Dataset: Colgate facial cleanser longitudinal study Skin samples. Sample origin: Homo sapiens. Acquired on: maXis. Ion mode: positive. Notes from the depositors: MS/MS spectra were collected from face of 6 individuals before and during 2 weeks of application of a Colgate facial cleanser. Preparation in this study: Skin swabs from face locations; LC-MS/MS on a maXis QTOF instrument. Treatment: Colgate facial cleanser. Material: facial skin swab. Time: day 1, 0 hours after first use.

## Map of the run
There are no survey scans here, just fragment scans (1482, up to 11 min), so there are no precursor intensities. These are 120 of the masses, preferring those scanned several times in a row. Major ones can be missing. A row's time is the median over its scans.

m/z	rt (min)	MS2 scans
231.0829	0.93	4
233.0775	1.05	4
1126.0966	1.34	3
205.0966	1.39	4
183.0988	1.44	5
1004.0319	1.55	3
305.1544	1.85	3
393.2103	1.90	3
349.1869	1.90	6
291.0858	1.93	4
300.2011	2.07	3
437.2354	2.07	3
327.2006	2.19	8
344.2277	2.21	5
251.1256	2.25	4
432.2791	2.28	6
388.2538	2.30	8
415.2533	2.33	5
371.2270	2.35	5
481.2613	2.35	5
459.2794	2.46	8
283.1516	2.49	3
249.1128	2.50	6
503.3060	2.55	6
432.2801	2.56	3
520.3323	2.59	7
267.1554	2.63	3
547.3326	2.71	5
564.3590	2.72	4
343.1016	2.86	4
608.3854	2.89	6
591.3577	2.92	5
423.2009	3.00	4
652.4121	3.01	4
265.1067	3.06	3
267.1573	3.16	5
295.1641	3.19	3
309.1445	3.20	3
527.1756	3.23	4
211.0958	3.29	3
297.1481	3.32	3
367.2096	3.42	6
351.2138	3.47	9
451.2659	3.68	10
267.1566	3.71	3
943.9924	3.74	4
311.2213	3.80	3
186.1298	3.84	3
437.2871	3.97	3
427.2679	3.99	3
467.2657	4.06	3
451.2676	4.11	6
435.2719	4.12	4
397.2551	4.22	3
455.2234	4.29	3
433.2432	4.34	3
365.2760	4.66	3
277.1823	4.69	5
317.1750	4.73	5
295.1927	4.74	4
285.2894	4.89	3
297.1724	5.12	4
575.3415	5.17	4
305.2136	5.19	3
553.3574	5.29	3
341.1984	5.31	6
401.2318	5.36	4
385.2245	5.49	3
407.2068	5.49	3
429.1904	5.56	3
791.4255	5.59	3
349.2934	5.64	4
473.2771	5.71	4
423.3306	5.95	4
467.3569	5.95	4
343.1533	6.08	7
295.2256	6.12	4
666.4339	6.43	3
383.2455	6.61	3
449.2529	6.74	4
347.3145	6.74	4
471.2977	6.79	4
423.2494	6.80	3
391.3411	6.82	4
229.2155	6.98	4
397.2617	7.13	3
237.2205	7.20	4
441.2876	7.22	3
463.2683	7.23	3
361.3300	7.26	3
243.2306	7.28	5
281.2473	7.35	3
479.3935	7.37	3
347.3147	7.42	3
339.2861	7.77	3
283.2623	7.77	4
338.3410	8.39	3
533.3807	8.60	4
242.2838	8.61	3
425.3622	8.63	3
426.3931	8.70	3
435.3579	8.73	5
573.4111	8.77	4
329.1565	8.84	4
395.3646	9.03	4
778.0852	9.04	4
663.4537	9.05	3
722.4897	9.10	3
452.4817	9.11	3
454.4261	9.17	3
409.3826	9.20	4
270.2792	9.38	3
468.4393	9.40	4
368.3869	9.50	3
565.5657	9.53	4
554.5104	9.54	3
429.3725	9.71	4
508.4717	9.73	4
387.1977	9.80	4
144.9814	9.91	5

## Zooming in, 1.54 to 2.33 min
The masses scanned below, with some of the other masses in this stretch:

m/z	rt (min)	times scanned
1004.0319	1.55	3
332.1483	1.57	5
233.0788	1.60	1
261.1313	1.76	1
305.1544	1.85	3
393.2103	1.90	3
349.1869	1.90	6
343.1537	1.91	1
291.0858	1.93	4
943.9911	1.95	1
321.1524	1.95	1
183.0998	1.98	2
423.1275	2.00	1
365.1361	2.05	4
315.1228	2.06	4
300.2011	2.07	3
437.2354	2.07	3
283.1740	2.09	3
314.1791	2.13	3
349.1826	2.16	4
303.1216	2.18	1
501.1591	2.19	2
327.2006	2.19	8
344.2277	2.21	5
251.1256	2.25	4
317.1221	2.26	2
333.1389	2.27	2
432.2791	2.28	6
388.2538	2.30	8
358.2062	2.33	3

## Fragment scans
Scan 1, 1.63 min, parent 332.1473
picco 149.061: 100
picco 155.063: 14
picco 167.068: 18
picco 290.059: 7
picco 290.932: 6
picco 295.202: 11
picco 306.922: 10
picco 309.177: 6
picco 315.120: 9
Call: Composition C18H22NO5+; not identified further. This scan alone may not settle the call.

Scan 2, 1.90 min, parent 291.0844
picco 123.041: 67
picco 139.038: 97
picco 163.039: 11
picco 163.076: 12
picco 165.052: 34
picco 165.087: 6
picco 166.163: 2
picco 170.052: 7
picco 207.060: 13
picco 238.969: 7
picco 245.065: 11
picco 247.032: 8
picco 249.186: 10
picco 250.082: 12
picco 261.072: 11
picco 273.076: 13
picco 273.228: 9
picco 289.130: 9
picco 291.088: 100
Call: Composition C15H15O6+; not identified further. This scan alone may not settle the call.

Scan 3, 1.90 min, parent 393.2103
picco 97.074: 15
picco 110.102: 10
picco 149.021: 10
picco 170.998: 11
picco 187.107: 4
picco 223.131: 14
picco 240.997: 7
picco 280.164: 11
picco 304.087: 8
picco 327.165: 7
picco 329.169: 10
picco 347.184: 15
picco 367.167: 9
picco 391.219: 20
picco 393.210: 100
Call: Ion formula probably C16H34NaO9+. This ion alone may not settle the call.

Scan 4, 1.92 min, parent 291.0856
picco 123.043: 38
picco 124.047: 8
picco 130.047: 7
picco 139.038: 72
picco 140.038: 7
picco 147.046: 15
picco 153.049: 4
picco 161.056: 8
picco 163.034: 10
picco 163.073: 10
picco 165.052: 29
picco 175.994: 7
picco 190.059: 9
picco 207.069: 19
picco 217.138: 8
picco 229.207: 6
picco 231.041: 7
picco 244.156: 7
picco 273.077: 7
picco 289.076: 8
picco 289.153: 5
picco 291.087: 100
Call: Composition C15H15O6+; not identified further. This scan alone may not settle the call.

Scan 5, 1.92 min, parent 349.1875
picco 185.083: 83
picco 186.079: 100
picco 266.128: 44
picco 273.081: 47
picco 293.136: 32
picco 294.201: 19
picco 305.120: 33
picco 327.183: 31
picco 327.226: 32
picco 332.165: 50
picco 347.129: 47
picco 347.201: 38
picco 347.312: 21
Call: Tentative formulas, best first: C22H25N2O2+, score 0.30.

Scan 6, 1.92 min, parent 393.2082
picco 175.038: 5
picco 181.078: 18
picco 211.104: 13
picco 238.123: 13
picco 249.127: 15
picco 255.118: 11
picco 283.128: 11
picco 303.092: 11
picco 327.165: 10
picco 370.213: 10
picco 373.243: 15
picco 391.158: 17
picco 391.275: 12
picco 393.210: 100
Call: Ion formula probably C16H34NaO9+. This ion alone may not settle the call. Much of the strong signal is not assigned to this ion.

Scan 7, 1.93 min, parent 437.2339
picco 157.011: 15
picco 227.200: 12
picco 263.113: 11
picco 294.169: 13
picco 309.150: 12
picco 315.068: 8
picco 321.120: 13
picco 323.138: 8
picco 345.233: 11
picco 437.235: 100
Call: Ion formula probably C18H38NaO10+. This ion alone may not settle the call.

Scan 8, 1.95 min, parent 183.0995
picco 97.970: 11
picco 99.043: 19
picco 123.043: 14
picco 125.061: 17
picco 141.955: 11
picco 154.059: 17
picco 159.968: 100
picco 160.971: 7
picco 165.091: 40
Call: Composition C10H15O3+; not identified further. This scan alone may not settle the call. Much of the strong signal is not assigned to this ion.

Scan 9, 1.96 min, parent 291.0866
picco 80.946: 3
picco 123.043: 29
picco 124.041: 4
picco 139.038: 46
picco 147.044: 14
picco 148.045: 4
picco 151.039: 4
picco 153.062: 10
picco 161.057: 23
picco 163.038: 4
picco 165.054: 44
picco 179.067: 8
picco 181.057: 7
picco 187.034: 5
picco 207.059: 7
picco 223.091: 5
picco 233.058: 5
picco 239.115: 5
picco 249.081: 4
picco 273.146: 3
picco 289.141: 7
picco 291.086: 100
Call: Composition C15H15O6+; not identified further. This scan alone may not settle the call. (p = 0.98).
Assigned peaks:
123.043: C7H7O2+
139.038: C7H7O3+
147.044: C9H7O2+
151.039: C8H7O3+
163.038: C9H7O3+
165.054: C9H9O3+
291.086: precursor
Candidates for C15H14O6 [M+H]+, with the chance of each:
epicatechin, Oc1cc(O)c2c(c1)OC(c1ccc(O)c(O)c1)C(O)C2 0.23
3`,4,4`,5,7-Pentahydroxyflavan, Oc1cc(O)c2c(c1)OC(c1ccc(O)c(O)c1)CC2O 0.06
2-(2,3-dihydroxyphenyl)-3,4-dihydro-2H-chromene-3,5,7-triol, Oc1cc(O)c2c(c1)OC(c1cccc(O)c1O)C(O)C2 0.05
not listed 0.66

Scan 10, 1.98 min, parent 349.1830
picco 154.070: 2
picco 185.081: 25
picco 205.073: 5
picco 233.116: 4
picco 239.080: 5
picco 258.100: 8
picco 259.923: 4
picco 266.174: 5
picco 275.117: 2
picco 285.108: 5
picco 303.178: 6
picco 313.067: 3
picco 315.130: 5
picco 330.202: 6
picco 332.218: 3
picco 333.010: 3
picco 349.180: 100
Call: Ion formula probably C18H23F2N4O+. This scan alone may not settle the call.

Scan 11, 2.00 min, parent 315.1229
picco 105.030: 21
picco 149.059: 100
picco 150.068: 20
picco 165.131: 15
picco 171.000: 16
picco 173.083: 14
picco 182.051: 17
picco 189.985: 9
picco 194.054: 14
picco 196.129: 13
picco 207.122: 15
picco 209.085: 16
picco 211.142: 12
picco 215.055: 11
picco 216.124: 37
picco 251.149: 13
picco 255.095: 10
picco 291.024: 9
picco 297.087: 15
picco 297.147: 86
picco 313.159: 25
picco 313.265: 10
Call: Composition C18H19O5+; not identified further. This scan alone may not settle the call. Much of the strong signal is not assigned to this ion.

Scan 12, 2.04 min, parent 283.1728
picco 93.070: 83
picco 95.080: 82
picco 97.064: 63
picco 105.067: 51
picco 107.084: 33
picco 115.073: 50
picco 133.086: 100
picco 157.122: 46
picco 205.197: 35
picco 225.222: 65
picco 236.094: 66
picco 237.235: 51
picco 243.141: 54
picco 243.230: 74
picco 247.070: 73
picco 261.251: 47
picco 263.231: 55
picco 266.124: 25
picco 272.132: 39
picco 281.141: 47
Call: Ion formula probably C12H27O7+. This scan alone may not settle the call.

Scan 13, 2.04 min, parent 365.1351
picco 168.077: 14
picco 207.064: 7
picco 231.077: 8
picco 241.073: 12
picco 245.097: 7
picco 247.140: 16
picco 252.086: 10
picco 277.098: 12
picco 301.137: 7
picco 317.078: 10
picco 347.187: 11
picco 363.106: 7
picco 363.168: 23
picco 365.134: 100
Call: Ion formula probably C20H22NaO5+. This ion alone may not settle the call.

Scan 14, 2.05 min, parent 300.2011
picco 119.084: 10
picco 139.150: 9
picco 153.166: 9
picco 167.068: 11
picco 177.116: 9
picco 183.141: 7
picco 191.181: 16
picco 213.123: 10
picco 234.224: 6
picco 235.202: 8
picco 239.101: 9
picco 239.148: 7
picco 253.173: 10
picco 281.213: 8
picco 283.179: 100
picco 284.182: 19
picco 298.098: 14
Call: Ion formula probably C12H30NO7+. This ion alone may not settle the call.

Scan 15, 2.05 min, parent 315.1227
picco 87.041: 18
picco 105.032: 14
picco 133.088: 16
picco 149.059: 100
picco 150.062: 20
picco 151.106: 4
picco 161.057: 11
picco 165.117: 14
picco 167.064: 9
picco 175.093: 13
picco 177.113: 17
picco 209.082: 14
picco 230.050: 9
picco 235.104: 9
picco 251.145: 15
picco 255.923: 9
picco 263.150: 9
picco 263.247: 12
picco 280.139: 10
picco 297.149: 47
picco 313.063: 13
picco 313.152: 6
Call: Ion formula probably C18H19O5+. Much of the strong signal is not assigned to this ion.

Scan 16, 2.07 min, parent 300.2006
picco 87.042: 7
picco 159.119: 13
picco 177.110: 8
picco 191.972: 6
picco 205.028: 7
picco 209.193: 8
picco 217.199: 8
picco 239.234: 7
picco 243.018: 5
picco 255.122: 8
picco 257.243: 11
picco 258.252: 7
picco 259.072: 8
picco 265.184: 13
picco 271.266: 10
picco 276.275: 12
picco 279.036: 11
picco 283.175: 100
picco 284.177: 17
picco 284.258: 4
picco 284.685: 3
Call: Ion formula probably C12H30NO7+. This ion alone may not settle the call. (p = 0.74).
Assigned peaks:
283.175: C12H27O7+ loss of NH3

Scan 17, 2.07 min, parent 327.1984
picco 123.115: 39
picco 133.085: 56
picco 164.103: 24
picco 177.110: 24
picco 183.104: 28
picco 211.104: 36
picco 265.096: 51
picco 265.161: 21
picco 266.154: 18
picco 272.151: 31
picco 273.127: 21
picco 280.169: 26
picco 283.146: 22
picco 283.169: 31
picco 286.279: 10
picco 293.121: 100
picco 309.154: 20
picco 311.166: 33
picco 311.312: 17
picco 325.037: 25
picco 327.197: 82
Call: Ion formula probably C14H31O8+. This scan alone may not settle the call. Much of the strong signal is not assigned to this ion.

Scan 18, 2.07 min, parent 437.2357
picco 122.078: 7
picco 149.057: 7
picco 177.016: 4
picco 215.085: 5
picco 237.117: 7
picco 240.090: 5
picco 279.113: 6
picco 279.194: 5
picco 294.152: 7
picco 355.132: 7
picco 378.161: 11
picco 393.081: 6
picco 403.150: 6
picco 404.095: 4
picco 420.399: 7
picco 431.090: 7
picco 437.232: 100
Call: Ion formula probably C18H38NaO10+. This ion alone may not settle the call.

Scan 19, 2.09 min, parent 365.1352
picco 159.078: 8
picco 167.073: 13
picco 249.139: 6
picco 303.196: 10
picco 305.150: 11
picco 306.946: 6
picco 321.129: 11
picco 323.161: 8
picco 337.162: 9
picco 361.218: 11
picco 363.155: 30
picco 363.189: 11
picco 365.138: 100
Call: Ion formula probably C20H22NaO5+. This ion alone may not settle the call.

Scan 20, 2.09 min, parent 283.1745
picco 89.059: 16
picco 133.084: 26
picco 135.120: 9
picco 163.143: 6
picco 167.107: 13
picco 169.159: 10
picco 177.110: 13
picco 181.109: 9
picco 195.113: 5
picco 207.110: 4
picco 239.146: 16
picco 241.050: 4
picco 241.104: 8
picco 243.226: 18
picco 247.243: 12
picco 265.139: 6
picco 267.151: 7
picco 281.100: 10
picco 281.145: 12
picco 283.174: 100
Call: Likely formula C12H26O7 ([M+H]+, ion C12H27O7+).

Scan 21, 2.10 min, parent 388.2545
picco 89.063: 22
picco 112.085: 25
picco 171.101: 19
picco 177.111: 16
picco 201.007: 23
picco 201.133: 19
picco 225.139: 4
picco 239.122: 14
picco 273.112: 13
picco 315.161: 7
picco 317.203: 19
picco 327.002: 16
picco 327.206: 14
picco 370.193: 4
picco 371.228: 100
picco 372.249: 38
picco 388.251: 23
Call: Ion formula probably C20H35N3NaO3+. This scan alone may not settle the call. (p = 0.79).
Assigned peaks:
112.085: C3H11N3Na+
171.101: C9H15O3+
327.206: C18H28N2NaO2+ loss of C2H7NO
371.228: C20H32N2NaO3+ loss of NH3
Candidates for C20H35N3O3 [M+Na]+, with the chance of each:
CCOC(=O)N1CCCC(N2CCC(C(=O)NC3(C)CCC3)CC2)CC1 0.12
C14:0 N-Acyl Histidine, CCCCCCCCCCCCCC(=O)NC(Cc1cnc[nH]1)C(=O)O 0.04
not listed 0.84

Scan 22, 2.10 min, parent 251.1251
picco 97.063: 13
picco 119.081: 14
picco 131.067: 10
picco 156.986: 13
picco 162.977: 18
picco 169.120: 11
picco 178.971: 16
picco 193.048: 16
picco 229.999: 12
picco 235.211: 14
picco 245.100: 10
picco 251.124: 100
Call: Ion formula probably C12H20NaO4+. This scan alone may not settle the call.

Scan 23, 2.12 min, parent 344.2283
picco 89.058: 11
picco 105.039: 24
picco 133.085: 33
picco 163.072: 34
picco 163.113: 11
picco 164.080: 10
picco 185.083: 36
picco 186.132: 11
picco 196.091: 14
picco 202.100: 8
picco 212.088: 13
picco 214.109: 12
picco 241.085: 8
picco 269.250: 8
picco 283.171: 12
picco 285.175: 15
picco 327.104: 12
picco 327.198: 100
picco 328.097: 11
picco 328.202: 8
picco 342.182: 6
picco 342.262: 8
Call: Ion formula probably C14H34NO8+. This scan alone may not settle the call.

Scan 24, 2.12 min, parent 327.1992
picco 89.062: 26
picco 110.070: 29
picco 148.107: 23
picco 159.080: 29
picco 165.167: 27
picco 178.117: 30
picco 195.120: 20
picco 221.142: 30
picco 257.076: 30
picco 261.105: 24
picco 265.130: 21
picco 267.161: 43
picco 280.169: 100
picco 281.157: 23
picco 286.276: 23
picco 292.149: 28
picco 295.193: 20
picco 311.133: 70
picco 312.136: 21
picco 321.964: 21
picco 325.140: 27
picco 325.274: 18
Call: Composition C14H31O8+; not identified further. This scan alone may not settle the call. Much of the strong signal is not assigned to this ion.

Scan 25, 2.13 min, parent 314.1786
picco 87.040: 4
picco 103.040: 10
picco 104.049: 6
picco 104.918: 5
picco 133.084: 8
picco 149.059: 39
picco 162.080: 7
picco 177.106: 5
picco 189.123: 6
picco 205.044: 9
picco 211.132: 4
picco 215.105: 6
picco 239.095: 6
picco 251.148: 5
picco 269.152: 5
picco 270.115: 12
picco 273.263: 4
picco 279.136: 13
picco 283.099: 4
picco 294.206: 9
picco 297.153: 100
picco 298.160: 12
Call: Likely formula C12H24O8 ([M+NH4]+, ion C12H28NO8+). This scan alone may not settle the call. (p = 0.90).
Assigned peaks:
103.040: C4H7O3+
133.084: C6H13O3+
149.059: C9H9O2+
251.148: C11H23O6+ loss of CH5NO2
297.153: C12H25O8+ loss of NH3

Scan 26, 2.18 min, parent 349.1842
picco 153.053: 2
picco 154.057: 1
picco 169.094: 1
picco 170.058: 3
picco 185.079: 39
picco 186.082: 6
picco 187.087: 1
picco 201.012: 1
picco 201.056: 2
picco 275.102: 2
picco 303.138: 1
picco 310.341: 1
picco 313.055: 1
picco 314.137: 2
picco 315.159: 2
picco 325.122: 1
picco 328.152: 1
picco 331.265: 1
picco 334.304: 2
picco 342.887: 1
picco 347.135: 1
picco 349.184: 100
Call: Tentatively heptaethylene glycol, OCCOCCOCCOCCOCCOCCOCCO or a related isomer (C14H30O8, [M+Na]+). This ion alone may not settle the call. (p = 0.70)

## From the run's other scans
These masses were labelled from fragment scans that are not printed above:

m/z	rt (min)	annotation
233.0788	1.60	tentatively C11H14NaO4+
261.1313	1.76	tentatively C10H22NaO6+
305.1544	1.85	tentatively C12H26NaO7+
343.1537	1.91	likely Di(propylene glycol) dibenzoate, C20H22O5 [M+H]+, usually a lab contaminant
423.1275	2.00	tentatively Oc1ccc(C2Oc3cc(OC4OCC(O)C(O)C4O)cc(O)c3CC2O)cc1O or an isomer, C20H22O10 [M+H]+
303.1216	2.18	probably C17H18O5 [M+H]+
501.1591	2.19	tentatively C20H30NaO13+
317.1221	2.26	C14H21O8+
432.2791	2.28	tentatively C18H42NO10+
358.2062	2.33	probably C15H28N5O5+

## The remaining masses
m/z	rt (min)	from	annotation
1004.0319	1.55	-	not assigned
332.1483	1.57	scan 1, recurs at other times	probably C18H22NO5+ (perhaps background, or a peak's tail)
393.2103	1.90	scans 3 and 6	tentatively C16H34NaO9+
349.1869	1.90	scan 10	tentatively C18H23F2N4O+
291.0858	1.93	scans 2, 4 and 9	probably C15H15O6+
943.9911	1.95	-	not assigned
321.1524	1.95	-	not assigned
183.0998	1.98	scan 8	probably C10H15O3+ (the spectrum may be mixed)
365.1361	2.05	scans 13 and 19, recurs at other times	tentatively C20H22NaO5+ (perhaps background, or a peak's tail)
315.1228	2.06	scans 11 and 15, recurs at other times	probably C18H19O5+ (the spectrum may be mixed) (perhaps background, or a peak's tail)
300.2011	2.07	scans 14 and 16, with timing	probably [M+NH4]+ of the molecule that gives 283.1740 (C12H26O7), in a PEG-type series, so probably a contaminant
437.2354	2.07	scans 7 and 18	tentatively C18H38NaO10+
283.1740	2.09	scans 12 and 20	probably C12H26O7 [M+H]+, in a PEG-type series, so probably a contaminant
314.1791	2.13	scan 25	probably C12H24O8 [M+NH4]+
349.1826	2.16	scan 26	tentatively heptaethylene glycol or an isomer, C14H30O8 [M+Na]+, usually a lab contaminant
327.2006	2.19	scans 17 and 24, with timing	probably [M+H]+ of the molecule that gives 349.1826 (tentatively heptaethylene glycol or an isomer), usually a lab contaminant
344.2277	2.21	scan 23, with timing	probably [M+NH4]+ of the molecule that gives 349.1826 (tentatively heptaethylene glycol or an isomer), usually a lab contaminant
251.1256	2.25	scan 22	tentatively C12H20NaO4+
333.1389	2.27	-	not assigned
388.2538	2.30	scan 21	tentatively C20H35N3NaO3+

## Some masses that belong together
- At 2.09 min, 2 masses probably come from one molecule, C12H26O7, in a PEG-type series, so probably a contaminant: 283.1740 [M+H]+ and 300.2011 [M+NH4]+.
- At 2.16 min, 3 masses probably come from one molecule, tentatively heptaethylene glycol or an isomer (C14H30O8), usually a lab contaminant: 349.1826 [M+Na]+, 327.2006 [M+H]+ and 344.2277 [M+NH4]+.